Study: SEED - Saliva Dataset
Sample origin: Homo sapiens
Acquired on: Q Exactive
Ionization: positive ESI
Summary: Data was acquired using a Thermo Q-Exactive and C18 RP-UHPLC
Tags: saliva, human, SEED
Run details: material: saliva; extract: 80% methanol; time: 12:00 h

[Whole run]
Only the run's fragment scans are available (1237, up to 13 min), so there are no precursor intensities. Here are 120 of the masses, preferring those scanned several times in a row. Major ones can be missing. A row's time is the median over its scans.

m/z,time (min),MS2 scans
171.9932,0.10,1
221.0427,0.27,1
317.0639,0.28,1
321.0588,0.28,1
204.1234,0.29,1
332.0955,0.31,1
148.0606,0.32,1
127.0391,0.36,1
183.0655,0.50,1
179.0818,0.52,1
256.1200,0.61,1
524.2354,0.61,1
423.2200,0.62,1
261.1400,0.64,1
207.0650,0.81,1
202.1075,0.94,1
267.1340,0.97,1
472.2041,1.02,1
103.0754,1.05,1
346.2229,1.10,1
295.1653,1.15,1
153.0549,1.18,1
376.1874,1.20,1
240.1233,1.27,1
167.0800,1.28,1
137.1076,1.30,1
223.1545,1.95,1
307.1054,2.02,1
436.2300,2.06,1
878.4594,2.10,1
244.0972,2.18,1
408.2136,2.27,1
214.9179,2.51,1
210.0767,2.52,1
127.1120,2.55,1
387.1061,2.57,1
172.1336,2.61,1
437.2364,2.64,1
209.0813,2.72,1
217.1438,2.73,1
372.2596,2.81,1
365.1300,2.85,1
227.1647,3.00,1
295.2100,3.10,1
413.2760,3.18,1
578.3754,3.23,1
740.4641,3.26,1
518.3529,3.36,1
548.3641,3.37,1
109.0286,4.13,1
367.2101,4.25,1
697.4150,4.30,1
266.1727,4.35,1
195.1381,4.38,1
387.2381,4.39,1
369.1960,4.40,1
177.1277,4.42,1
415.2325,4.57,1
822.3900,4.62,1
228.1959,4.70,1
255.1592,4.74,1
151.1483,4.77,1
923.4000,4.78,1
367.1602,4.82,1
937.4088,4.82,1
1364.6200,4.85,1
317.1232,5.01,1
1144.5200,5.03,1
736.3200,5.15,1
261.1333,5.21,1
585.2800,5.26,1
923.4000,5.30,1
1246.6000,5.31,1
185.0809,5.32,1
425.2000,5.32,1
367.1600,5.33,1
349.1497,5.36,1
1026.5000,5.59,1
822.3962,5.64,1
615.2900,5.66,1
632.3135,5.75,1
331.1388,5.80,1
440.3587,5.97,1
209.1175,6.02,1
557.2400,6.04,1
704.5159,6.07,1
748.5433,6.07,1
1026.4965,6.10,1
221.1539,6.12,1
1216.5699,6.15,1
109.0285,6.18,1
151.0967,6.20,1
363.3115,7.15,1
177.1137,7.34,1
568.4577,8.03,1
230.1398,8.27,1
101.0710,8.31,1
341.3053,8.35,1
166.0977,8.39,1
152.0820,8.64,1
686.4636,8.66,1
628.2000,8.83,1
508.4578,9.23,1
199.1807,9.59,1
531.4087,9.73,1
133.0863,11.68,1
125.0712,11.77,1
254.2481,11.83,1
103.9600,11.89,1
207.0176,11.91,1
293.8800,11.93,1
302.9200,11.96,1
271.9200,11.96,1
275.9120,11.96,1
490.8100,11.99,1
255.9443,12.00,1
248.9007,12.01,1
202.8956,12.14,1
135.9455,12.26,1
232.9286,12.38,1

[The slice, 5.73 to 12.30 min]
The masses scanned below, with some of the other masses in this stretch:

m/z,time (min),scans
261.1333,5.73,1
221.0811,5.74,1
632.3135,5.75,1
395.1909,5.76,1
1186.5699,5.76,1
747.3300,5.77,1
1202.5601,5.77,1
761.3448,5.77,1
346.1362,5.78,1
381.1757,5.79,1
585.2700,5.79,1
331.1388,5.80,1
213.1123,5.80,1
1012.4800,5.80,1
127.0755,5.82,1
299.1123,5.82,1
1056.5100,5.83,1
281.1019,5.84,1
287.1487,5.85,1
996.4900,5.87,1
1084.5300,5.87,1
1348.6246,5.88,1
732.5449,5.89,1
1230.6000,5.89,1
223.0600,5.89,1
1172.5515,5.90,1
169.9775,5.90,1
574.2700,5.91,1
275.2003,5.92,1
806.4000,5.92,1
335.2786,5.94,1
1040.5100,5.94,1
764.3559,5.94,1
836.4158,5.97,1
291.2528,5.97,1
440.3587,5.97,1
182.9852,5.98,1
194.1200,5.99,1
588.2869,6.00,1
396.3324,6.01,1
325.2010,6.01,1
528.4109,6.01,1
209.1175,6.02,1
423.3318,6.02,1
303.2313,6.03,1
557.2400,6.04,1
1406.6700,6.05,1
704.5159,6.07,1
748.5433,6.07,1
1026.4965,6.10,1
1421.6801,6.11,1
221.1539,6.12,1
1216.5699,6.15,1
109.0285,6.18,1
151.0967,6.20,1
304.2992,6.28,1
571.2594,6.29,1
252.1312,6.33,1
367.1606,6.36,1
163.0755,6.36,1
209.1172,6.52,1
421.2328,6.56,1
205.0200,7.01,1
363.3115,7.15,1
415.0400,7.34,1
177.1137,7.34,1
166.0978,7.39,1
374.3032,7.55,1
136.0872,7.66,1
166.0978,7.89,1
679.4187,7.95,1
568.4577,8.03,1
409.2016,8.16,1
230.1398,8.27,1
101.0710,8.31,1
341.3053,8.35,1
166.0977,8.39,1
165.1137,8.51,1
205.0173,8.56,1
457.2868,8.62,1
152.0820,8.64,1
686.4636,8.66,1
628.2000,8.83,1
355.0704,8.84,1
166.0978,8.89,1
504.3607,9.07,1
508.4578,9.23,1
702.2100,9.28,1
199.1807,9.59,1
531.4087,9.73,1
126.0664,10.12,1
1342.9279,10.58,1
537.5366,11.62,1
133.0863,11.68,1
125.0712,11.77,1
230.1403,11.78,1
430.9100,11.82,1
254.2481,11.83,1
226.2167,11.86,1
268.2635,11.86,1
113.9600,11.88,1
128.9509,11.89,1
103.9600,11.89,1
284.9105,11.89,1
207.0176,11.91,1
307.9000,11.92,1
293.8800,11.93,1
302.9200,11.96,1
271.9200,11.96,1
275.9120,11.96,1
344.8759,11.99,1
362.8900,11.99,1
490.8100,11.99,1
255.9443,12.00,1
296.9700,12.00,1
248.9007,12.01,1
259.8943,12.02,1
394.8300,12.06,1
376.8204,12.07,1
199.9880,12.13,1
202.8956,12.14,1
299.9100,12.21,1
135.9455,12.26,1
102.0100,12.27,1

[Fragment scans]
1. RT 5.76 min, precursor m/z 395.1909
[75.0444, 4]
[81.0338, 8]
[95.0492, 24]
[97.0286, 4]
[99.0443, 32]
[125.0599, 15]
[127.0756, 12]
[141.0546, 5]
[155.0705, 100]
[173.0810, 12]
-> C17H31O10+; most likely C17H30O10 as [M+H]+. No structure assigned. Estimated probability 0.80.
Candidates for C17H30O10 [M+H]+, with the chance of each: COCC1OC(OC2C3COC(O3)C(OC)C2OC)C(OC)C(OC)C1O (in silico) 10%; COCC1OC(OC2C3COC(O3)C(O)C2OC)C(OC)C(OC)C1OC (in silico) 3%; COCC1OC(OC2C=C(OC)C(O)OC2CO)C(OC)C(OC)C1OC 3%; COCC1OC(OC2C3COC(O3)C(OC)C2OC)C(O)C(OC)C1OC (in silico) 3%; other 81%
Assigned peaks: 81.0338: C5H5O+; 95.0492: C6H7O+; 99.0443: C5H7O2+; 125.0599: C7H9O2+; 127.0756: C7H11O2+; 141.0546: C7H9O3+; 155.0705: C8H11O3+; 173.0810: C8H13O4+

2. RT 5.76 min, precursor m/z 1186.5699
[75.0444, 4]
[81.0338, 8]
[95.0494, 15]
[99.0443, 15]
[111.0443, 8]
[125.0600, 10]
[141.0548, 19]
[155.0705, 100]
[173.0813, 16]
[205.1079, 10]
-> Tentative composition C50H92NO30+. This ion alone may not settle the call. Estimated probability 0.73.
Assigned peaks: 81.0338: C5H5O+; 95.0494: C6H7O+; 99.0443: C5H7O2+; 111.0443: C6H7O2+; 125.0600: C7H9O2+; 141.0548: C7H9O3+; 155.0705: C8H11O3+; 173.0813: C8H13O4+; 205.1079: C9H17O5+

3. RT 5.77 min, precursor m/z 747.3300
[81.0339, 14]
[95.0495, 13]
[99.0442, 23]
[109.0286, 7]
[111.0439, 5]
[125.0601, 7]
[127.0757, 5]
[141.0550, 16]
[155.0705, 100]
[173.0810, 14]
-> Tentative composition C31H55O20+. This ion alone may not settle the call. Estimated probability 0.52.
Assigned peaks: 81.0339: C5H5O+; 95.0495: C6H7O+; 99.0442: C5H7O2+; 109.0286: C6H5O2+; 111.0439: C6H7O2+; 125.0601: C7H9O2+; 127.0757: C7H11O2+; 141.0550: C7H9O3+; 155.0705: C8H11O3+; 173.0810: C8H13O4+

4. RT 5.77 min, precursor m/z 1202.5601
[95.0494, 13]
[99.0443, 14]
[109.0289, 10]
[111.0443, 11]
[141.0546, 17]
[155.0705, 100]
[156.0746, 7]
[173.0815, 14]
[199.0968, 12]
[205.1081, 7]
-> Fragments with one fitting formula: 173.0815 C8H13O4+, 155.0705 C8H11O3+, 141.0546 C7H9O3+, 111.0443 C6H7O2+, 109.0289 C6H5O2+, 99.0443 C5H7O2+, 95.0494 C6H7O+. No formula scored well. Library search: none.

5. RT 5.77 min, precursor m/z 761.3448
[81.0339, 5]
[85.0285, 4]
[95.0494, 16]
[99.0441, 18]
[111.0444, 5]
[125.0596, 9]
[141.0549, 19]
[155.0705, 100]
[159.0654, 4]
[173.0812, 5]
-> Fragments with one fitting formula: 173.0812 C8H13O4+, 155.0705 C8H11O3+, 141.0549 C7H9O3+, 125.0596 C7H9O2+, 99.0441 C5H7O2+, 95.0494 C6H7O+. No formula scored well. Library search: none.

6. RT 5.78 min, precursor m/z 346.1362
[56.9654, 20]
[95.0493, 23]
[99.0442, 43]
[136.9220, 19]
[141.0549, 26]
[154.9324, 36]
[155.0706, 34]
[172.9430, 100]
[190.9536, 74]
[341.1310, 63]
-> Fragments with one fitting formula: 155.0706 C8H11O3+, 141.0549 C7H9O3+, 99.0442 C5H7O2+, 95.0493 C6H7O+. No formula scored well. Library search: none.

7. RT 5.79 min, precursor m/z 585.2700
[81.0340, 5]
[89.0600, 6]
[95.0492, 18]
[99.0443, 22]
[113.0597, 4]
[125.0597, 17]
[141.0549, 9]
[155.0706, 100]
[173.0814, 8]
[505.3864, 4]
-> Candidate ion formulas, none certain: C32H41O10+, score 0.83. Under C32H41O10+: fragment formulas: 173.0814 C8H13O4+, 155.0706 C8H11O3+, 141.0549 C7H9O3+, 125.0597 C7H9O2+, 113.0597 C6H9O2+, 99.0443 C5H7O2+, 95.0492 C6H7O+, 89.0600 C4H9O2+, 81.0340 C5H5O+. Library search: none.

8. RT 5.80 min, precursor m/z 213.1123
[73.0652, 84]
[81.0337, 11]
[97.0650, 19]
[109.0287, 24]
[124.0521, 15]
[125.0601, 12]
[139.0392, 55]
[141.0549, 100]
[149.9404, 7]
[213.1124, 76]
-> C11H17O4+; most likely C11H16O4 as [M+H]+. No structure assigned. Estimated probability 0.85.
Assigned peaks: 73.0652: C4H9O+; 81.0337: C5H5O+; 97.0650: C6H9O+; 109.0287: C6H5O2+; 124.0521: C7H8O2+•; 125.0601: C7H9O2+ (loss of C4H8O2); 139.0392: C7H7O3+ (loss of C4H10O); 141.0549: C7H9O3+ (loss of C4H8O); 213.1124: C11H17O4+ precursor

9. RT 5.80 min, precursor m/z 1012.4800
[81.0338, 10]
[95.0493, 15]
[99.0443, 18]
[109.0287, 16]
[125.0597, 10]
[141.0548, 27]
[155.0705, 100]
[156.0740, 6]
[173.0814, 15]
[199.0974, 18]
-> Fragments with one fitting formula: 173.0814 C8H13O4+, 155.0705 C8H11O3+, 141.0548 C7H9O3+, 125.0597 C7H9O2+, 109.0287 C6H5O2+, 99.0443 C5H7O2+, 95.0493 C6H7O+, 81.0338 C5H5O+. No formula scored well. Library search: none.

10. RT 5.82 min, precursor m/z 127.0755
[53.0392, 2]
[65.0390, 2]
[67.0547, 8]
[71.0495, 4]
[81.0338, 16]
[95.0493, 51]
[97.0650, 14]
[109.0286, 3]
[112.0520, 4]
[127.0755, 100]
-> C7H11O2+; most likely C7H10O2 as [M+H]+. No structure assigned. Estimated probability 0.75.
Assigned peaks: 53.0392: C4H5+ (loss of C3H6O2); 65.0390: C5H5+ (loss of C2H6O2); 67.0547: C5H7+ (loss of C2H4O2); 71.0495: C4H7O+ (loss of C3H4O); 81.0338: C5H5O+ (loss of C2H6O); 95.0493: C6H7O+ (loss of CH4O); 97.0650: C6H9O+ (loss of CH2O); 127.0755: C7H11O2+ precursor

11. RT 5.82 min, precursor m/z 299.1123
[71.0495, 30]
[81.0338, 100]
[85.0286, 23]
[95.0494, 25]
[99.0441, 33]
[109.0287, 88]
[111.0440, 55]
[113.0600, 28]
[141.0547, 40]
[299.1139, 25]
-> Tentative composition C14H19O7+. Estimated probability 0.56.
Assigned peaks: 71.0495: C4H7O+; 81.0338: C5H5O+; 85.0286: C4H5O2+; 95.0494: C6H7O+; 99.0441: C5H7O2+; 109.0287: C6H5O2+; 111.0440: C6H7O2+; 113.0600: C6H9O2+; 141.0547: C7H9O3+; 299.1139: C14H19O7+ precursor

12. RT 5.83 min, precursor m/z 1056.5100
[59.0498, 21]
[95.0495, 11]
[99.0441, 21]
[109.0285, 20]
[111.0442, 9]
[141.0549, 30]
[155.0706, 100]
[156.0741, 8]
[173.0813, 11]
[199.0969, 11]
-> Fragments with one fitting formula: 173.0813 C8H13O4+, 155.0706 C8H11O3+, 141.0549 C7H9O3+, 111.0442 C6H7O2+, 109.0285 C6H5O2+, 99.0441 C5H7O2+, 95.0495 C6H7O+, 59.0498 C3H7O+. No formula scored well. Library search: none.

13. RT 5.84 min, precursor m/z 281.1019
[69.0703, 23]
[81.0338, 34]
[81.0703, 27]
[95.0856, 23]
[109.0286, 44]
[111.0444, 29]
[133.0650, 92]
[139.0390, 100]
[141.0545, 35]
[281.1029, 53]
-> Tentative composition C14H17O6+. Estimated probability 0.56.
Assigned peaks: 69.0703: C5H9+; 81.0338: C5H5O+; 81.0703: C6H9+; 95.0856: C7H11+; 109.0286: C6H5O2+; 111.0444: C6H7O2+; 133.0650: C9H9O+; 139.0390: C7H7O3+; 141.0545: C7H9O3+; 281.1029: C14H17O6+ precursor

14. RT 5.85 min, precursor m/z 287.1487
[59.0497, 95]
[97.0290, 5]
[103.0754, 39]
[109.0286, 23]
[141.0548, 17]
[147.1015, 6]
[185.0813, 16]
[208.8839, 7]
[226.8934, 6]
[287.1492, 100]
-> Candidate ion formulas, none certain: C14H23O6+, score 0.69. The first would be C14H22O6 as [M+H]+. Under C14H23O6+: peaks explained: 185.0813 C9H13O4+, 147.1015 C7H15O3+, 141.0548 C7H9O3+, 109.0286 C6H5O2+, 103.0754 C5H11O2+, 97.0290 C5H5O2+, 59.0497 C3H7O+. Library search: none.

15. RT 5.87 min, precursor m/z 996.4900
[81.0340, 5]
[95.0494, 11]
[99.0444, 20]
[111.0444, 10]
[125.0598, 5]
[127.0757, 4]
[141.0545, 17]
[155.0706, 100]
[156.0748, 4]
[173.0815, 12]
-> Fragments with one fitting formula: 155.0706 C8H11O3+, 141.0545 C7H9O3+, 111.0444 C6H7O2+, 99.0444 C5H7O2+, 95.0494 C6H7O+. No formula scored well. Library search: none.

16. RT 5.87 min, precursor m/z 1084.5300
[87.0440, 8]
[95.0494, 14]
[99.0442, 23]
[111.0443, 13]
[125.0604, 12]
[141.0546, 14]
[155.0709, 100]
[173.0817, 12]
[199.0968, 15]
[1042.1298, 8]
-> Fragments with one fitting formula: 155.0709 C8H11O3+, 141.0546 C7H9O3+, 125.0604 C7H9O2+, 111.0443 C6H7O2+, 99.0442 C5H7O2+, 95.0494 C6H7O+, 87.0440 C4H7O2+. No formula scored well. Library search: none.

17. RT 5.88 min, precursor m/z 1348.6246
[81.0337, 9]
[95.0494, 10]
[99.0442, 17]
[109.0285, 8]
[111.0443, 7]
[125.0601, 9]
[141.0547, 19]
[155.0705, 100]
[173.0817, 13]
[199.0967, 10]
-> Fragments with one fitting formula: 155.0705 C8H11O3+, 141.0547 C7H9O3+, 125.0601 C7H9O2+, 111.0443 C6H7O2+, 109.0285 C6H5O2+, 99.0442 C5H7O2+, 95.0494 C6H7O+, 81.0337 C5H5O+. No formula scored well. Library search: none.

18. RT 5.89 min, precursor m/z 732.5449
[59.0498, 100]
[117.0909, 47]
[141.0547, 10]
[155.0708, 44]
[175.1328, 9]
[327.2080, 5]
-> [M+NH4]+ of C36H74O13, probably PPG (12), CC(O)COC(C)COC(C)COC(C)COC(C)COC(C)COC(C)COC(C)COC(C)COC(C)COC(C)COC(C)CO. Estimated probability 0.72. Likely class: Organooxygen compounds.
Candidates for C36H74O13 [M+NH4]+, with the chance of each: PPG (12), CC(O)COC(C)COC(C)COC(C)COC(C)COC(C)COC(C)COC(C)COC(C)COC(C)COC(C)COC(C)CO 72%; other 28%
Assigned peaks: 59.0498: C3H7O+; 117.0909: C6H13O2+; 141.0547: C7H9O3+; 155.0708: C8H11O3+; 175.1328: C9H19O3+

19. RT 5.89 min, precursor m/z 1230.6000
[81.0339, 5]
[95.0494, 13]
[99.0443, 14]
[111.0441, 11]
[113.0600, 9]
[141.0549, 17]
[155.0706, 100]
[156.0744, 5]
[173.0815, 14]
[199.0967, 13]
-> Fragments with one fitting formula: 155.0706 C8H11O3+, 141.0549 C7H9O3+, 113.0600 C6H9O2+, 111.0441 C6H7O2+, 99.0443 C5H7O2+, 95.0494 C6H7O+, 81.0339 C5H5O+. No formula scored well. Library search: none.

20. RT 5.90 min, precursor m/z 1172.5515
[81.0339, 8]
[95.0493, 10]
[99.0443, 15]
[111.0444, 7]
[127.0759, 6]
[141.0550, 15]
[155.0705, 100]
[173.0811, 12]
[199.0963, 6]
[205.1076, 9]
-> Fragments with one fitting formula: 155.0705 C8H11O3+, 141.0550 C7H9O3+, 127.0759 C7H11O2+, 111.0444 C6H7O2+, 99.0443 C5H7O2+, 95.0493 C6H7O+, 81.0339 C5H5O+. No formula scored well. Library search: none.

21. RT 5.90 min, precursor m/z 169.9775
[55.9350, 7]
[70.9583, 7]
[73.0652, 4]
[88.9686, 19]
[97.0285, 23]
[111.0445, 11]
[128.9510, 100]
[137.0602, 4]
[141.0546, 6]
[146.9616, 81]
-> Reads as iron adduct ion (FeC4H6N2O2+). Estimated probability 0.77.

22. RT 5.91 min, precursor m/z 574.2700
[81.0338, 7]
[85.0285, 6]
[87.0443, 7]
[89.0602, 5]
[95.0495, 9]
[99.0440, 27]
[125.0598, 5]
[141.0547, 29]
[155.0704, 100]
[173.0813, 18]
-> C23H44NO15+; most likely C23H40O15 as [M+NH4]+. No structure assigned. Estimated probability 0.80.
Assigned peaks: 81.0338: C5H5O+; 85.0285: C4H5O2+; 87.0443: C4H7O2+; 89.0602: C4H9O2+; 95.0495: C6H7O+; 99.0440: C5H7O2+; 125.0598: C7H9O2+; 141.0547: C7H9O3+; 155.0704: C8H11O3+; 173.0813: C8H13O4+

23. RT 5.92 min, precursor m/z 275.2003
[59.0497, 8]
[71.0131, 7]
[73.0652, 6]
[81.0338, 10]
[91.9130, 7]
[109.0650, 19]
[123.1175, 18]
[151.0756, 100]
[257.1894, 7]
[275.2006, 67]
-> C18H27O2+; most likely C18H26O2 as [M+H]+. No structure assigned. Estimated probability 0.83.
Candidates for C18H26O2 [M+H]+, with the chance of each: CC(=O)C=CC1C(C)=CC(=O)C2C(C)(C)CCCC12C 21%; CC1=CC2(O)CCC3C(C)(C)CCCC3(C)C2=CC1=O 6%; other 73%
Assigned peaks: 59.0497: C3H7O+; 71.0131: C3H3O2+; 73.0652: C4H9O+; 81.0338: C5H5O+; 109.0650: C7H9O+; 123.1175: C9H15+; 151.0756: C9H11O2+; 275.2006: C18H27O2+ precursor

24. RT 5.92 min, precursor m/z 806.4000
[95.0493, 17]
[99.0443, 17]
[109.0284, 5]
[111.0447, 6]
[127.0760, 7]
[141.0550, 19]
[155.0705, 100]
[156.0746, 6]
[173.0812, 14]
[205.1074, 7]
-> Fragments with one fitting formula: 173.0812 C8H13O4+, 155.0705 C8H11O3+, 141.0550 C7H9O3+, 127.0760 C7H11O2+, 111.0447 C6H7O2+, 109.0284 C6H5O2+, 99.0443 C5H7O2+, 95.0493 C6H7O+. No formula scored well. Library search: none.

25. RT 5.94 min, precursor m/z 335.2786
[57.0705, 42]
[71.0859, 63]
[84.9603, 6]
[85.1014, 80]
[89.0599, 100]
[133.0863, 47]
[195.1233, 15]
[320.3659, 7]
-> Tentatively 2-[2-[2-(2-decoxyethoxy)ethoxy]ethoxy]ethanol, CCCCCCCCCCOCCOCCOCCOCCO or a related isomer (C18H38O5, [M+H]+). Estimated probability 0.69. Likely class: Organooxygen compounds.
Assigned peaks: 57.0705: C4H9+; 71.0859: C5H11+; 85.1014: C6H13+; 195.1233: C8H19O5+

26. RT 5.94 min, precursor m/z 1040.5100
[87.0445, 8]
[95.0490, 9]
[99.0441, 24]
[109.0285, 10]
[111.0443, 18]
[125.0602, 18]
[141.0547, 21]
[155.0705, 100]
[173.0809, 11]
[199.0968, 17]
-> Fragments with one fitting formula: 155.0705 C8H11O3+, 141.0547 C7H9O3+, 125.0602 C7H9O2+, 111.0443 C6H7O2+, 109.0285 C6H5O2+, 99.0441 C5H7O2+, 95.0490 C6H7O+, 87.0445 C4H7O2+. No formula scored well. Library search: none.

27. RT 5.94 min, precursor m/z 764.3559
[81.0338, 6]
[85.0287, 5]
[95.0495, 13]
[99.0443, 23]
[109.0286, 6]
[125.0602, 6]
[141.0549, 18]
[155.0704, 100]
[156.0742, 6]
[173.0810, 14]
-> C31H58NO20+; most likely C31H54O20 as [M+NH4]+. No structure assigned. Estimated probability 0.85.
Assigned peaks: 81.0338: C5H5O+; 85.0287: C4H5O2+; 95.0495: C6H7O+; 99.0443: C5H7O2+; 109.0286: C6H5O2+; 125.0602: C7H9O2+; 141.0549: C7H9O3+; 155.0704: C8H11O3+; 173.0810: C8H13O4+

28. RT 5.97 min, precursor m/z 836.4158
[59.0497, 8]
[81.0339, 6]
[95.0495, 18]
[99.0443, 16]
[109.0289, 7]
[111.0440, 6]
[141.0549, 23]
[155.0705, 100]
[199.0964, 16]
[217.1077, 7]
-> Fragments with one fitting formula: 155.0705 C8H11O3+, 141.0549 C7H9O3+, 111.0440 C6H7O2+, 109.0289 C6H5O2+, 99.0443 C5H7O2+, 95.0495 C6H7O+, 81.0339 C5H5O+, 59.0497 C3H7O+. No formula scored well. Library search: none.

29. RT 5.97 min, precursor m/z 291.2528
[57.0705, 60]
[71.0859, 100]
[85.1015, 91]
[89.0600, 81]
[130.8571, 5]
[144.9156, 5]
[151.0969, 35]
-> Likely 2-[2-(2-decoxyethoxy)ethoxy]ethanol, CCCCCCCCCCOCCOCCOCCO or a close isomer (C16H34O4, [M+H]+). Estimated probability 0.72. Likely class: Organooxygen compounds.
Assigned peaks: 57.0705: C4H9+; 71.0859: C5H11+; 85.1015: C6H13+; 151.0969: C6H15O4+

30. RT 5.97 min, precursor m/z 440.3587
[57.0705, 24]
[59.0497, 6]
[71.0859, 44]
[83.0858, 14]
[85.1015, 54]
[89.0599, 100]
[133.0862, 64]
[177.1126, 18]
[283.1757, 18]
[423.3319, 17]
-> Tentatively CCCCCCCCCCOCCOCCOCCOCCOCCOCCO or a related isomer (C22H46O7, [M+NH4]+). Estimated probability 0.63. Likely class: Organooxygen compounds.
Assigned peaks: 57.0705: C4H9+; 59.0497: C3H7O+; 71.0859: C5H11+; 83.0858: C6H11+; 85.1015: C6H13+; 89.0599: C4H9O2+; 133.0862: C6H13O3+; 177.1126: C8H17O4+; 283.1757: C12H27O7+; 423.3319: C22H47O7+ (loss of NH3)

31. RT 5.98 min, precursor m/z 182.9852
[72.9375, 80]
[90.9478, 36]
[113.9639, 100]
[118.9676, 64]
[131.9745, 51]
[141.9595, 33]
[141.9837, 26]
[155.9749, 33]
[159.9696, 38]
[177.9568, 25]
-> Likely inorganic or metal-containing ion. Estimated probability 0.80.

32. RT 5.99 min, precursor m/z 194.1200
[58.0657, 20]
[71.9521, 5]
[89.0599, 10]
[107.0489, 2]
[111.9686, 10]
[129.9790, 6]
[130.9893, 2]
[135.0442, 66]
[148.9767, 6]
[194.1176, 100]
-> C11H16NO2+; most likely C11H15NO2 as [M+H]+. No structure assigned. Estimated probability 0.84.
Candidates for C11H15NO2 [M+H]+, with the chance of each: Butyl 4-aminobenzoate, CCCCOC(=O)c1ccc(N)cc1 34%; pentyl pyridine-4-carboxylate, CCCCCOC(=O)c1ccncc1 4%; other 62%
Assigned peaks: 58.0657: C3H8N+; 135.0442: C8H7O2+ (loss of C3H9N); 194.1176: C11H16NO2+ precursor

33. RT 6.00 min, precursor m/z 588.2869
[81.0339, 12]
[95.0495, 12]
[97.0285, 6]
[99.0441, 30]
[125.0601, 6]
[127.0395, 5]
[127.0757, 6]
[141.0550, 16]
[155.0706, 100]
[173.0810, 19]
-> Tentative composition C24H46NO15+. Estimated probability 0.67.
Assigned peaks: 81.0339: C5H5O+; 95.0495: C6H7O+; 97.0285: C5H5O2+; 99.0441: C5H7O2+; 125.0601: C7H9O2+; 127.0395: C6H7O3+; 127.0757: C7H11O2+; 141.0550: C7H9O3+; 155.0706: C8H11O3+; 173.0810: C8H13O4+

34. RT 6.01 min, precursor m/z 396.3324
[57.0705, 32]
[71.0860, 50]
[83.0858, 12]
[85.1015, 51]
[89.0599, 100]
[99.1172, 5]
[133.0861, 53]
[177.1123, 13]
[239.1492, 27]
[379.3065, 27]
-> Tentatively 2-[2-[2-[2-(2-decoxyethoxy)ethoxy]ethoxy]ethoxy]ethanol, CCCCCCCCCCOCCOCCOCCOCCOCCO or a related isomer (C20H42O6, [M+NH4]+). Estimated probability 0.52. Likely class: Organooxygen compounds.
Assigned peaks: 57.0705: C4H9+; 71.0860: C5H11+; 83.0858: C6H11+; 85.1015: C6H13+; 89.0599: C4H9O2+; 99.1172: C7H15+; 133.0861: C6H13O3+; 177.1123: C8H17O4+; 239.1492: C10H23O6+; 379.3065: C20H43O6+ (loss of NH3)

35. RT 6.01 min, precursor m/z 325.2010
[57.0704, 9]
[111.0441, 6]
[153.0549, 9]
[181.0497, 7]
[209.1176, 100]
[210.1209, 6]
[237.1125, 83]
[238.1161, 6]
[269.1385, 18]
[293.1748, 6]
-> C18H29O5+; most likely C18H28O5 as [M+H]+. No structure assigned. Estimated probability 0.83.
Assigned peaks: 57.0704: C4H9+; 111.0441: C6H7O2+; 153.0549: C8H9O3+; 181.0497: C9H9O4+; 209.1176: C12H17O3+; 237.1125: C13H17O4+ (loss of C5H12O); 269.1385: C14H21O5+ (loss of C4H8); 293.1748: C17H25O4+ (loss of CH4O)

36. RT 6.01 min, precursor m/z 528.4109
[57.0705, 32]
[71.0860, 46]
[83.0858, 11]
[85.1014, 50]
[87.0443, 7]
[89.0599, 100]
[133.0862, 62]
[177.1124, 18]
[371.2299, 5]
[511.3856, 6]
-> Likely CCCCCCCCCCOCCOCCOCCOCCOCCOCCOCCOCCO or a close isomer (C26H54O9, [M+NH4]+). Estimated probability 0.71. Likely class: Organooxygen compounds.
Assigned peaks: 57.0705: C4H9+; 71.0860: C5H11+; 83.0858: C6H11+; 85.1014: C6H13+; 87.0443: C4H7O2+; 89.0599: C4H9O2+; 133.0862: C6H13O3+; 177.1124: C8H17O4+; 511.3856: C26H55O9+ (loss of NH3)

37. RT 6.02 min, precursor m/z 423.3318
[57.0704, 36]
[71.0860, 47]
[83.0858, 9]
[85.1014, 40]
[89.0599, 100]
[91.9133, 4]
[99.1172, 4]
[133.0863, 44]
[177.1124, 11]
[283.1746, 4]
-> Elutes with scan 30, and the two masses fit one molecule, C22H46O7, as [M+NH4]+ there and [M+H]+ here. Tentatively CCCCCCCCCCOCCOCCOCCOCCOCCOCCO or a related isomer (C22H46O7, [M+H]+). Estimated probability 0.60. Likely class: Organooxygen compounds.
Assigned peaks: 57.0704: C4H9+; 71.0860: C5H11+; 83.0858: C6H11+; 85.1014: C6H13+; 89.0599: C4H9O2+; 133.0863: C6H13O3+; 177.1124: C8H17O4+

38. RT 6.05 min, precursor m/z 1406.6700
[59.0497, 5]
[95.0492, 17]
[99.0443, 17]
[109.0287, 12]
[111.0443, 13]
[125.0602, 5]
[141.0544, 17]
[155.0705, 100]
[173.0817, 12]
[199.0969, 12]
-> Fragments with one fitting formula: 155.0705 C8H11O3+, 125.0602 C7H9O2+, 111.0443 C6H7O2+, 109.0287 C6H5O2+, 99.0443 C5H7O2+, 95.0492 C6H7O+, 59.0497 C3H7O+. No formula scored well. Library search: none.

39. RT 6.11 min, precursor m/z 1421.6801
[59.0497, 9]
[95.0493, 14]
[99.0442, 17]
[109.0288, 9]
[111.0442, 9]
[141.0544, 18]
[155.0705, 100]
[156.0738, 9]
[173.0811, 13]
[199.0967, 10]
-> Fragments with one fitting formula: 155.0705 C8H11O3+, 111.0442 C6H7O2+, 109.0288 C6H5O2+, 99.0442 C5H7O2+, 95.0493 C6H7O+, 59.0497 C3H7O+. No formula scored well. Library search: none.

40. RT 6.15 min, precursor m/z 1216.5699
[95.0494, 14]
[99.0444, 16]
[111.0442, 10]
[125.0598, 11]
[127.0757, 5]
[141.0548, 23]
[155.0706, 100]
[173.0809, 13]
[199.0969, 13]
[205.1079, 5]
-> Fragments with one fitting formula: 155.0706 C8H11O3+, 141.0548 C7H9O3+, 125.0598 C7H9O2+, 111.0442 C6H7O2+, 99.0444 C5H7O2+, 95.0494 C6H7O+. No formula scored well. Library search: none.

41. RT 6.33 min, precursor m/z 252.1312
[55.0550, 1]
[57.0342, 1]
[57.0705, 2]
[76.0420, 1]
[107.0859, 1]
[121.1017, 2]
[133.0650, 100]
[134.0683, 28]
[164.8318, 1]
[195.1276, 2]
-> Tentative composition C14H19O4+. What was isolated is the M+1 isotope of that ion. Estimated probability 0.55.

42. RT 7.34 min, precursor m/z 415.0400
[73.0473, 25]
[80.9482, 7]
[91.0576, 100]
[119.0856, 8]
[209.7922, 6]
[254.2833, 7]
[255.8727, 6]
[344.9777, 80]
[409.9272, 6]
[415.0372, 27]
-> Fragments with one fitting formula: 119.0856 C9H11+. Candidate ion formulas, none certain: C14H17N4O5P2S+, score 0.11. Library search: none.

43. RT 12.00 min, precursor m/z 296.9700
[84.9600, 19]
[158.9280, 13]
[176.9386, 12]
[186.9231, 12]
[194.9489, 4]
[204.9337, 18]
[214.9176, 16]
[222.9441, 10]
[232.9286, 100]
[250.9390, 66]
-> Likely inorganic or metal-containing ion. Estimated probability 0.80.

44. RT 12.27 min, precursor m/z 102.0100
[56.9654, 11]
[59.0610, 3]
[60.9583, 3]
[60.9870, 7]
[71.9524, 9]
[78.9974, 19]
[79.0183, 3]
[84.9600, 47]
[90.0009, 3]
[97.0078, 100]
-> Reads as calcium adduct ion (CaCH6N2O+). Estimated probability 0.52.

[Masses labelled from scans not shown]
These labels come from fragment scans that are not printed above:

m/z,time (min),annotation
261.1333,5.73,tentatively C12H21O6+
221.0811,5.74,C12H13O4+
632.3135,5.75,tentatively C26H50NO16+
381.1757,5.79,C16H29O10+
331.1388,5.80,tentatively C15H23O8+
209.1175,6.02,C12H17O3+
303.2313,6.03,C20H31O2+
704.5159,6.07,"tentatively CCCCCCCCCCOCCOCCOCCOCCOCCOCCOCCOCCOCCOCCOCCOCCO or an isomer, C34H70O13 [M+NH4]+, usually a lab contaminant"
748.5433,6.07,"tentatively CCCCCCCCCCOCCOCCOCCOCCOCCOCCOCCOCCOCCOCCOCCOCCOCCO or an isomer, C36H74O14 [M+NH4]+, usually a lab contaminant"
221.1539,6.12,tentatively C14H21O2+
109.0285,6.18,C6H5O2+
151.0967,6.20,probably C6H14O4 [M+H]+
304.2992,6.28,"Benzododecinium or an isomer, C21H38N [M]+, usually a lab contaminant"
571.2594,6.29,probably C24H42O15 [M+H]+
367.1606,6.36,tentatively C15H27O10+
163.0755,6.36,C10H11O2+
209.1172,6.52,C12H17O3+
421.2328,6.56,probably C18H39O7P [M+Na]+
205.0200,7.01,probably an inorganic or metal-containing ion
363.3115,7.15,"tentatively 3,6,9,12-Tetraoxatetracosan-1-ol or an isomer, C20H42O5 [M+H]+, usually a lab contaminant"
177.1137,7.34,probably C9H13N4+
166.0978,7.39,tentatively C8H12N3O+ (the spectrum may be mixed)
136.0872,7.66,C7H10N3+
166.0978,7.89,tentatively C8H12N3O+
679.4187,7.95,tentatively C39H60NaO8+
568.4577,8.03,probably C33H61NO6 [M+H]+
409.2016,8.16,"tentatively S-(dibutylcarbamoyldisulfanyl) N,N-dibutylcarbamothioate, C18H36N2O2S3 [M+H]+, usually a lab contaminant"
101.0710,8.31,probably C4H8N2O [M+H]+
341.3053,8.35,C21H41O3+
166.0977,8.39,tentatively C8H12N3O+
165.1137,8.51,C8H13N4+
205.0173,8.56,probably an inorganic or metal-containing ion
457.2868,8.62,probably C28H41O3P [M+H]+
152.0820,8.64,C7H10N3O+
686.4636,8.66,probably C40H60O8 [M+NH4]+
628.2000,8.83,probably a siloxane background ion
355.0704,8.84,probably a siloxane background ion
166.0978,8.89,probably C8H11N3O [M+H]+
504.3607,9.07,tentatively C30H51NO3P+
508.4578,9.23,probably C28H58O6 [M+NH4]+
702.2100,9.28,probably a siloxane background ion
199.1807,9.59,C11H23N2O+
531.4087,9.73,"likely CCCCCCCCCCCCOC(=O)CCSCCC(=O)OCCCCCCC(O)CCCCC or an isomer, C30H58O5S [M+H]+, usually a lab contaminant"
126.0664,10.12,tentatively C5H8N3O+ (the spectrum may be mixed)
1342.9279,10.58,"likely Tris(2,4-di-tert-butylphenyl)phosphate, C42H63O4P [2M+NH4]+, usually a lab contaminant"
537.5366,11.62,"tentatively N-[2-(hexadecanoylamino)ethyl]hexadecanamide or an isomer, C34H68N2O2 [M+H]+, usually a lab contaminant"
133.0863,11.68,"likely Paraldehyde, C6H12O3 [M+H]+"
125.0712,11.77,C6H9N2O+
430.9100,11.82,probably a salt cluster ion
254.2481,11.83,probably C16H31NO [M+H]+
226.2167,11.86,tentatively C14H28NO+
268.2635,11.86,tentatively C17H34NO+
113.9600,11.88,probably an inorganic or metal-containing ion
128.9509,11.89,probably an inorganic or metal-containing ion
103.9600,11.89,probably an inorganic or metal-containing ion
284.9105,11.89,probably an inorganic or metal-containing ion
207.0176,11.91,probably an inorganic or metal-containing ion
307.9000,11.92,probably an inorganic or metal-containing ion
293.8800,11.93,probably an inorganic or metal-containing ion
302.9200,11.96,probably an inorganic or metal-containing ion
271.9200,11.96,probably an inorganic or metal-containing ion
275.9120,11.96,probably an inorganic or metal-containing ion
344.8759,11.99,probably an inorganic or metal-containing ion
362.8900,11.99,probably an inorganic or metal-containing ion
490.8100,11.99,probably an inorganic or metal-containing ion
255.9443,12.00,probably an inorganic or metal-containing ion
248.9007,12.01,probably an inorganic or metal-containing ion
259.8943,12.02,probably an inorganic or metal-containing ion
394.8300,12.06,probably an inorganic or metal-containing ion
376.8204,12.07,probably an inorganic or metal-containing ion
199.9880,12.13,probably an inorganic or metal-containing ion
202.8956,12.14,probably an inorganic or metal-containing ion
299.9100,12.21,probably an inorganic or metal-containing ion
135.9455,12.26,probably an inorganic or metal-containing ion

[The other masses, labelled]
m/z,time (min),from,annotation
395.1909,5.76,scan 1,probably C17H30O10 [M+H]+
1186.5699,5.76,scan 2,tentatively C50H92NO30+
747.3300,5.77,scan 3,tentatively C31H55O20+
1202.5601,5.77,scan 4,unlabelled
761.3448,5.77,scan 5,unlabelled
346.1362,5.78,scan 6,unlabelled
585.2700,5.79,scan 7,unlabelled
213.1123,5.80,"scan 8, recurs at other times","probably C11H16O4 [M+H]+ (perhaps background, or a peak's tail)"
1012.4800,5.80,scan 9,unlabelled
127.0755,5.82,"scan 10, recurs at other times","probably C7H10O2 [M+H]+ (perhaps background, or a peak's tail)"
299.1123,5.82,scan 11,tentatively C14H19O7+
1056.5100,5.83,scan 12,unlabelled
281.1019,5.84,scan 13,tentatively C14H17O6+
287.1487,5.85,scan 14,unlabelled
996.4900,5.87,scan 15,unlabelled
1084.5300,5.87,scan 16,unlabelled
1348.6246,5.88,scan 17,unlabelled
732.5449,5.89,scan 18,"likely PPG (12), C36H74O13 [M+NH4]+, usually a lab contaminant"
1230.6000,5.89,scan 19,unlabelled
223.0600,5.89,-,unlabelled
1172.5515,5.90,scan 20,unlabelled
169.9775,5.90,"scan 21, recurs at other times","probably an iron adduct ion (perhaps background, or a peak's tail)"
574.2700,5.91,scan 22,probably C23H40O15 [M+NH4]+
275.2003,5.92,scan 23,probably C18H26O2 [M+H]+
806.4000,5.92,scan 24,unlabelled
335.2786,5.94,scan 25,"tentatively 2-[2-[2-(2-decoxyethoxy)ethoxy]ethoxy]ethanol or an isomer, C18H38O5 [M+H]+, usually a lab contaminant"
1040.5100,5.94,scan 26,unlabelled
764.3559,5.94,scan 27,probably C31H54O20 [M+NH4]+
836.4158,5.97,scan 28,unlabelled
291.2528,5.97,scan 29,"likely 2-[2-(2-decoxyethoxy)ethoxy]ethanol or an isomer, C16H34O4 [M+H]+, usually a lab contaminant"
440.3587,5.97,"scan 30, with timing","probably [M+NH4]+ of the molecule that gives 423.3318 (tentatively CCCCCCCCCCOCCOCCOCCOCCOCCOCCO or an isomer), usually a lab contaminant"
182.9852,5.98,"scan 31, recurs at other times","probably an inorganic or metal-containing ion (perhaps background, or a peak's tail)"
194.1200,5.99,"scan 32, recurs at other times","probably C11H15NO2 [M+H]+ (perhaps background, or a peak's tail)"
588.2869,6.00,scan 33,tentatively C24H46NO15+
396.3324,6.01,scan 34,"tentatively 2-[2-[2-[2-(2-decoxyethoxy)ethoxy]ethoxy]ethoxy]ethanol or an isomer, C20H42O6 [M+NH4]+, usually a lab contaminant"
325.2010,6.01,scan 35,probably C18H28O5 [M+H]+
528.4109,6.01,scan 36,"likely CCCCCCCCCCOCCOCCOCCOCCOCCOCCOCCOCCO or an isomer, C26H54O9 [M+NH4]+, usually a lab contaminant"
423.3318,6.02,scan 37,"tentatively CCCCCCCCCCOCCOCCOCCOCCOCCOCCO or an isomer, C22H46O7 [M+H]+, usually a lab contaminant"
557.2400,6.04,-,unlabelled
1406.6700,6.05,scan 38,unlabelled
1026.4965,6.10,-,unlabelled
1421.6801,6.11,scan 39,unlabelled
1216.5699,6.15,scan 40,unlabelled
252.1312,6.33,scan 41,perhaps an isotope peak of C14H19O4+
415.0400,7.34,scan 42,unlabelled
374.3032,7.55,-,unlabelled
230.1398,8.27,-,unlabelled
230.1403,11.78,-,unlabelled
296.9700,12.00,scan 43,probably an inorganic or metal-containing ion
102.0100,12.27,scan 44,probably a calcium adduct ion

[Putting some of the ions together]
- At 6.02 min, 2 masses probably come from one molecule, tentatively CCCCCCCCCCOCCOCCOCCOCCOCCOCCO or an isomer (C22H46O7), usually a lab contaminant: 423.3318 [M+H]+ and 440.3587 [M+NH4]+.